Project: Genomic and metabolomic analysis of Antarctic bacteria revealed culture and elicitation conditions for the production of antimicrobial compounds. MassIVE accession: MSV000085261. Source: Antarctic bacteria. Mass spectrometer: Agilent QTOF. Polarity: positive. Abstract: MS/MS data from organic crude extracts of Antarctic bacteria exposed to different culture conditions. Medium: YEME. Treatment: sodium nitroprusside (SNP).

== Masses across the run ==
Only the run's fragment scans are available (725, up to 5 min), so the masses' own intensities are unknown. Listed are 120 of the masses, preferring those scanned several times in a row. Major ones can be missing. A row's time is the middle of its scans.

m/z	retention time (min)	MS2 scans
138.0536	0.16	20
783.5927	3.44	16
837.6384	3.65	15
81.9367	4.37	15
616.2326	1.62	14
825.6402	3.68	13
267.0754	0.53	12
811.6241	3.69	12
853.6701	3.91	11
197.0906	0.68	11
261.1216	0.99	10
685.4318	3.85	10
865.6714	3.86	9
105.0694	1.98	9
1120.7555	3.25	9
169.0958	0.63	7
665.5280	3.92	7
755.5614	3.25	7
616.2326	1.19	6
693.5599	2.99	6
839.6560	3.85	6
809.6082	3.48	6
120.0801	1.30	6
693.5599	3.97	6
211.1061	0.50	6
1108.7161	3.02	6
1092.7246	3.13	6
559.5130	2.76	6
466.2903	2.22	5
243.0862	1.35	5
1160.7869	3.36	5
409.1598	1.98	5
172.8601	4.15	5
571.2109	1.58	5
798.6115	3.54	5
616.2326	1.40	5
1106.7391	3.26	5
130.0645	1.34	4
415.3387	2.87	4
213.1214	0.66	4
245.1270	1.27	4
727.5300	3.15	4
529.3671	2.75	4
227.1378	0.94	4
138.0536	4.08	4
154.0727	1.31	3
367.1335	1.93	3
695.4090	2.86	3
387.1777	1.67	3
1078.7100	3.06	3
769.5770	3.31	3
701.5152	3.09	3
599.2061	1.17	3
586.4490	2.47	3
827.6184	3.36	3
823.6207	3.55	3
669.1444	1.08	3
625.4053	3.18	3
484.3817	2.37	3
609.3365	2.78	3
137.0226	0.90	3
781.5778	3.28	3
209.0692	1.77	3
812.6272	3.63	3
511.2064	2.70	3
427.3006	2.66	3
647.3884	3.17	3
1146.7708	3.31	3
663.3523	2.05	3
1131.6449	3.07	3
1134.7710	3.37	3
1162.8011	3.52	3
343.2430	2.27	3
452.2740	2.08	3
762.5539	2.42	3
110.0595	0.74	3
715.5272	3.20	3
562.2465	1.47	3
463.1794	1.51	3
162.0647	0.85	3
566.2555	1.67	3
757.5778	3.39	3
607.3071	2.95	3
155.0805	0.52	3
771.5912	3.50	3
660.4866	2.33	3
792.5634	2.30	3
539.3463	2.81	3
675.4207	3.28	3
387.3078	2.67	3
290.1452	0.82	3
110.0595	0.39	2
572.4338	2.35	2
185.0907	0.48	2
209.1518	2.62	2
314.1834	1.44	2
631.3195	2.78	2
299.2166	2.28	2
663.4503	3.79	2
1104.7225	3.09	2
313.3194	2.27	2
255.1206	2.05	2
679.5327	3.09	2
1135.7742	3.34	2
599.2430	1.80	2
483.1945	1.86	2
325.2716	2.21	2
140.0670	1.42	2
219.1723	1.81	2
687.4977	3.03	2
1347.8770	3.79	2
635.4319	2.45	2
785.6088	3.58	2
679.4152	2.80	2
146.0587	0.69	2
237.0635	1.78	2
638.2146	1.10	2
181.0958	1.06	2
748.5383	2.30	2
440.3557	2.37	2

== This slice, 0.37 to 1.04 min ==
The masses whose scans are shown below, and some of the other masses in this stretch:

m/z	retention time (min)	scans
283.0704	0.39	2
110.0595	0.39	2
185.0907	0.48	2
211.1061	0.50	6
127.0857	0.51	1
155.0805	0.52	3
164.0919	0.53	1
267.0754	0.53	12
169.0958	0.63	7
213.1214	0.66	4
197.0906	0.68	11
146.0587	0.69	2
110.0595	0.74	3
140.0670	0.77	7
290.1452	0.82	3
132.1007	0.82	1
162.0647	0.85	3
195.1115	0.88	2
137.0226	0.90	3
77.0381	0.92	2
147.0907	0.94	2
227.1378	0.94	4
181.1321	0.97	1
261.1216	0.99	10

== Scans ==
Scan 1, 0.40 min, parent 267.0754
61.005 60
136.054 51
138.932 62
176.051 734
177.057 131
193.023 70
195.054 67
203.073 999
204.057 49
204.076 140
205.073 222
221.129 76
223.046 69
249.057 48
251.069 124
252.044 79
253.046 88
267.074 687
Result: Tentative composition C10H16N2NaO3S+. This scan alone may not settle the call.
Assigned peaks: 195.054 C7H12N2NaOS+ (loss of C3H4O2); 203.073 C9H15O3S+ (loss of CHN2Na); 267.074 precursor
Chance of each structure for C10H16N2O3S [M+Na]+: 0.26 Cyclo(L-Pro-OMet), C[S+]([O-])CCC1NC(=O)C2CCCN2C1=O; 0.74 not listed

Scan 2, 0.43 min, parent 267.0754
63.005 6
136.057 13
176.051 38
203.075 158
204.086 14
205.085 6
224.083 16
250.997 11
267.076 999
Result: Tentative composition C10H16N2NaO3S+.
Assigned peaks: 203.075 C9H15O3S+ (loss of CHN2Na); 205.085 C10H14NaO3+ (loss of H2N2S); 267.076 precursor
Chance of each structure for C10H16N2O3S [M+Na]+: 0.41 Cyclo(L-Pro-OMet), C[S+]([O-])CCC1NC(=O)C2CCCN2C1=O; 0.59 not listed

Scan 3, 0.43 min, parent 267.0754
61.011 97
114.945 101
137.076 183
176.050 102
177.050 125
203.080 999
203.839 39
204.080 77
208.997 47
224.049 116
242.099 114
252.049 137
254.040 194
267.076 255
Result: Tentative composition C10H16N2NaO3S+. This scan alone may not settle the call.
Assigned peaks: 61.011 C2H5S+; 114.945 CNaO3S+; 176.050 C8H11NNaS+ (loss of C2H5NO3); 177.050 C8H10NaO3+ (loss of C2H6N2S); 208.997 C6H6N2NaO3S+ (loss of C4H10); 267.076 precursor
Chance of each structure for C10H16N2O3S [M+Na]+: 0.26 Cyclo(L-Pro-OMet), C[S+]([O-])CCC1NC(=O)C2CCCN2C1=O; 0.74 not listed

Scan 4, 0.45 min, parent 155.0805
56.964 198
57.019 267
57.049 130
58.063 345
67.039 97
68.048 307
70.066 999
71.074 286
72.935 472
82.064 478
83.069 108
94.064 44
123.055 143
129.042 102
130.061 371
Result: C7H11N2O2+; most likely C7H10N2O2 as [M+H]+. No structure assigned.
Assigned peaks: 70.066 C4H8N+ (loss of C3H3NO2); 82.064 C5H8N+ (loss of C2H3NO2); 94.064 C6H8N+ (loss of CH3NO2); 123.055 C6H7N2O+ (loss of CH4O)
Chance of each structure for C7H10N2O2 [M+H]+: 0.34 Cyclo-prolylglycine, O=C1NCC(=O)N2CCCC12; 0.06 1,4,5,6,7,8-hexahydro-[1,2]oxazolo[4,3-c]azepin-3-one, O=c1o[nH]c2c1CNCCC2; 0.03 CN1CC2OC2C=C1C=NO (in silico); 0.57 not listed

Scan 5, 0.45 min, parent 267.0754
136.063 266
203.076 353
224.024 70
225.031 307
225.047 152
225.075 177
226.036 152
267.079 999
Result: Tentative composition C10H16N2NaO3S+. This scan alone may not settle the call.
Assigned peaks: 225.031 C7H10N2NaO3S+ (loss of C3H6); 267.079 precursor
Chance of each structure for C10H16N2O3S [M+Na]+: 0.26 Cyclo(L-Pro-OMet), C[S+]([O-])CCC1NC(=O)C2CCCN2C1=O; 0.74 not listed

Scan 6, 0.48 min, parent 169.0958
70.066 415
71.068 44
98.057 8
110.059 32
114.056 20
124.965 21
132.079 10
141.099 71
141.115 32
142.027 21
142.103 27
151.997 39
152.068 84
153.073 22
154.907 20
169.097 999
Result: C8H13N2O2+; most likely C8H12N2O2 as [M+H]+. No structure assigned.
Assigned peaks: 70.066 C4H8N+ (loss of C4H5NO2); 110.059 C6H8NO+ (loss of C2H5NO); 169.097 precursor

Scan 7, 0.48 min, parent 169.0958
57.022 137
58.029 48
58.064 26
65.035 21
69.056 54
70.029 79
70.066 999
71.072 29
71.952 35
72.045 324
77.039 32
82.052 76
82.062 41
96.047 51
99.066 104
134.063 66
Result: Tentative composition C8H13N2O2+.
Assigned peaks: 58.029 C2H4NO+; 70.029 C3H4NO+ (loss of C5H9NO); 70.066 C4H8N+ (loss of C4H5NO2); 72.045 C3H6NO+ (loss of C5H7NO)
Chance of each structure for C8H12N2O2 [M+H]+: 0.45 Cyclo(-Ala-Pro), CC1N=C(O)C2CCCN2C1=O; 0.55 not listed

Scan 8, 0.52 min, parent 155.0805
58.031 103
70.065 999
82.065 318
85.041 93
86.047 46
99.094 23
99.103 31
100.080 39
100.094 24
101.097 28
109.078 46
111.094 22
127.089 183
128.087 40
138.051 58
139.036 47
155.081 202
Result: [M+H]+ of C7H10N2O2; probably Cyclo-prolylglycine, O=C1NCC(=O)N2CCCC12 or a near isomer. Class: Carboxylic acids and derivatives. This scan alone may not settle the call.
Assigned peaks: 70.065 C4H8N+ (loss of C3H3NO2); 82.065 C5H8N+ (loss of C2H3NO2); 155.081 precursor

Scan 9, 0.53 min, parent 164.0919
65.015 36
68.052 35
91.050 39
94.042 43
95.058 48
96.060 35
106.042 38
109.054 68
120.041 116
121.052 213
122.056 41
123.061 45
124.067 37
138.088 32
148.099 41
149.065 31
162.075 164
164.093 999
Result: The ion is C7H10N5+.

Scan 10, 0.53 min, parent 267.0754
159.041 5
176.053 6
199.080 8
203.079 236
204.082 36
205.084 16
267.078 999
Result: Tentative composition C10H16N2NaO3S+.
Assigned peaks: 203.079 C9H12N2NaO2+ (loss of CH4OS); 267.078 precursor
Chance of each structure for C10H16N2O3S [M+Na]+: 0.41 Cyclo(L-Pro-OMet), C[S+]([O-])CCC1NC(=O)C2CCCN2C1=O; 0.59 not listed

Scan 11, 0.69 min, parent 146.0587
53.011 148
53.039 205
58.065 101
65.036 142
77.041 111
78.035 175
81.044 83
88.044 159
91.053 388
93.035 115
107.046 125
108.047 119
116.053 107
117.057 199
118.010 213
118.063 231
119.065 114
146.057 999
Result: Fragments with one fitting formula: 58.065 C3H8N+, 53.039 C4H5+.

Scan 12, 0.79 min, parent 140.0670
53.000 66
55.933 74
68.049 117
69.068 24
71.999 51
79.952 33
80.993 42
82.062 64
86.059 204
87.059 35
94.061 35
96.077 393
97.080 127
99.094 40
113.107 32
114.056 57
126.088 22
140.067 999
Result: Tentative composition C5H11NNaO2+. This scan alone may not settle the call.
Assigned peaks: 53.000 CH2NaO+ (loss of C4H9NO); 68.049 C4H6N+; 80.993 C2H2NaO2+ (loss of C3H9N); 82.062 C3H9NNa+ (loss of C2H2O2); 86.059 C4H8NO+ (loss of CH3NaO); 94.061 C4H9NNa+ (loss of CH2O2); 96.077 C4H11NNa+ (loss of CO2); 140.067 precursor

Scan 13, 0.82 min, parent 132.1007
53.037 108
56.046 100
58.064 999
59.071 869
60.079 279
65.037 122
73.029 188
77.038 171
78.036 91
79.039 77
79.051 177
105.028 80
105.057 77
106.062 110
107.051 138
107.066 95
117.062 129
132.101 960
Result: The ion is C6H14NO2+. This scan alone may not settle the call.
Assigned peaks: 53.037 C4H5+; 58.064 C3H8N+ (loss of C3H6O2); 73.029 C3H5O2+ (loss of C3H9N); 132.101 precursor
Chance of each structure: 0.17 (2-hydroxy-3-oxopropyl)-trimethylazanium, C[N+](C)(C)CC(O)C=O as [M]+; 0.13 Beta-alanine betaine, C[N+](C)(C)CCC(=O)[O-] as [M+H]+; 0.70 not listed

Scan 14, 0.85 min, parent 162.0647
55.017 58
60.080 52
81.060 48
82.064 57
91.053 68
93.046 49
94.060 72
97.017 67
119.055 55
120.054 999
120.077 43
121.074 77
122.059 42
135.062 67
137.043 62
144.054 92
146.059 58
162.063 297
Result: C8H8N3O+; most likely C8H7N3O as [M+H]+. No structure assigned. This scan alone may not settle the call.
Assigned peaks: 55.017 C3H3O+; 91.053 C7H7+ (loss of CHN3O); 93.046 C5H5N2+ (loss of C3H3NO); 120.054 C6H6N3+ (loss of C2H2O); 122.059 C7H8NO+ (loss of CN2); 144.054 C8H6N3+ (loss of H2O)
Chance of each structure for C8H7N3O [M+H]+: 0.12 4-Acetylimidazo[4,5-c]pyridine, CC(=O)c1nccc2nc[nH]c12; 0.05 1-(7H-pyrrolo[2,3-d]pyrimidin-2-yl)ethanone, CC(=O)c1ncc2cc[nH]c2n1; 0.83 not listed

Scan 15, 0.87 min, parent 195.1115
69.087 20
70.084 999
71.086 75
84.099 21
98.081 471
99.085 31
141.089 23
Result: Tentative composition C10H15N2O2+. This scan alone may not settle the call. Much of the strong signal is not assigned to this ion.

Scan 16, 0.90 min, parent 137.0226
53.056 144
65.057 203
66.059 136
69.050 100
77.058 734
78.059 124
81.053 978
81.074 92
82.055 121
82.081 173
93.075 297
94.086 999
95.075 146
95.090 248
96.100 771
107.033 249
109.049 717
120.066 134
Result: Tentative composition C7H5O3+. This scan alone may not settle the call. Much of the strong signal is not assigned to this ion.

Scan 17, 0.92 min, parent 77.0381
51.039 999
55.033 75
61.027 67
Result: The ion is C6H5+. Another ion of the same compound would help confirm this. Much of the strong signal is not assigned to this ion.

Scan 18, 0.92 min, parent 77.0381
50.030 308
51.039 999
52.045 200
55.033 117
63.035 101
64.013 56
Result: The ion is C6H5+. Another ion of the same compound would help confirm this. Much of the strong signal is not assigned to this ion.

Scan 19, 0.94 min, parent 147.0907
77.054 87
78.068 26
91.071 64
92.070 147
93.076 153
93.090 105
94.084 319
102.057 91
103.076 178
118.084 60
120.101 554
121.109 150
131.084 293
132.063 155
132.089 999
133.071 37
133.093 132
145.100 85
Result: The ion is C9H11N2+. This scan alone may not settle the call.

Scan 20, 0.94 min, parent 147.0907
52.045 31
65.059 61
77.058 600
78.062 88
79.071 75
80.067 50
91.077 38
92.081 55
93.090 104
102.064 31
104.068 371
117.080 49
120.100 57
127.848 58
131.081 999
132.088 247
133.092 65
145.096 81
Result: Tentative composition C9H11N2+. This scan alone may not settle the call. Much of the strong signal is not assigned to this ion.

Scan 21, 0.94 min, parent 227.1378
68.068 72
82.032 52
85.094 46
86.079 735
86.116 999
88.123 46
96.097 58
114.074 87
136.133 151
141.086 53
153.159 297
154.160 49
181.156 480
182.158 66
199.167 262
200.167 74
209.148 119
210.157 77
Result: The ion is C11H19N2O3+. This scan alone may not settle the call.

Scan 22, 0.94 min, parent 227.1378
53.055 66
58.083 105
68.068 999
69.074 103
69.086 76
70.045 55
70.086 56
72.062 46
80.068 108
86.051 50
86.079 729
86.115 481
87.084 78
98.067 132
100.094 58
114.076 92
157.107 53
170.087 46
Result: The ion is C11H19N2O3+. This scan alone may not settle the call. Much of the strong signal is not assigned to this ion.

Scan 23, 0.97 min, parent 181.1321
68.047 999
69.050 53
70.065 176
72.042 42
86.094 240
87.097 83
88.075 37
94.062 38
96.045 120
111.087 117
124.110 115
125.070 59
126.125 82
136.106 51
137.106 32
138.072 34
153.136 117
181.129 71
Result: The ion is C10H17N2O+. This scan alone may not settle the call. Much of the strong signal is not assigned to this ion.

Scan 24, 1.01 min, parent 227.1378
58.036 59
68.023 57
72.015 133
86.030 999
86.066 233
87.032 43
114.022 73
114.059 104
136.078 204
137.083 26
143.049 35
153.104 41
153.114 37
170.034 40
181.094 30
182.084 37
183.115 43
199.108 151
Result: Tentative composition C11H19N2O3+. This scan alone may not settle the call. Much of the strong signal is not assigned to this ion.

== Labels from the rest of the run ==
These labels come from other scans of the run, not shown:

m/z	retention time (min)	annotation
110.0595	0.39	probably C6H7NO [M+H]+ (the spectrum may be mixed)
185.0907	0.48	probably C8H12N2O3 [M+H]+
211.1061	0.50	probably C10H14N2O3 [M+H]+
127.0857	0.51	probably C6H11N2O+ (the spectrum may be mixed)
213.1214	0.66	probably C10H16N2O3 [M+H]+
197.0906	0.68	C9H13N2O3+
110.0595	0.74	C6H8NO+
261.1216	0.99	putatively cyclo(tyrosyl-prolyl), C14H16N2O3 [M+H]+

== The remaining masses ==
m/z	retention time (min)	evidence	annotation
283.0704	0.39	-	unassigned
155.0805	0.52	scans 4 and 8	likely Cyclo-prolylglycine or an isomer, C7H10N2O2 [M+H]+
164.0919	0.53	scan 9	probably C7H10N5+
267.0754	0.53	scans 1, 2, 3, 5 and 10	tentatively C10H16N2NaO3S+
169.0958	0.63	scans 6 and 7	probably C8H12N2O2 [M+H]+
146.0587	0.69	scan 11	unassigned
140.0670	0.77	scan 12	tentatively C5H11NNaO2+
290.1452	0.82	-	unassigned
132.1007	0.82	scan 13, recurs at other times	probably C6H14NO2+ (perhaps background, or a peak's tail)
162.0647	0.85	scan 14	probably C8H7N3O [M+H]+
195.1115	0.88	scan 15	tentatively C10H15N2O2+ (the spectrum may be mixed)
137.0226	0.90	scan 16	tentatively C7H5O3+ (the spectrum may be mixed)
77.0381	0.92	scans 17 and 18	probably C6H5+ (the spectrum may be mixed)
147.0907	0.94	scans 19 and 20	probably C9H11N2+
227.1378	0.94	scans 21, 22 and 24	probably C11H19N2O3+
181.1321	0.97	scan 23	probably C10H17N2O+ (the spectrum may be mixed)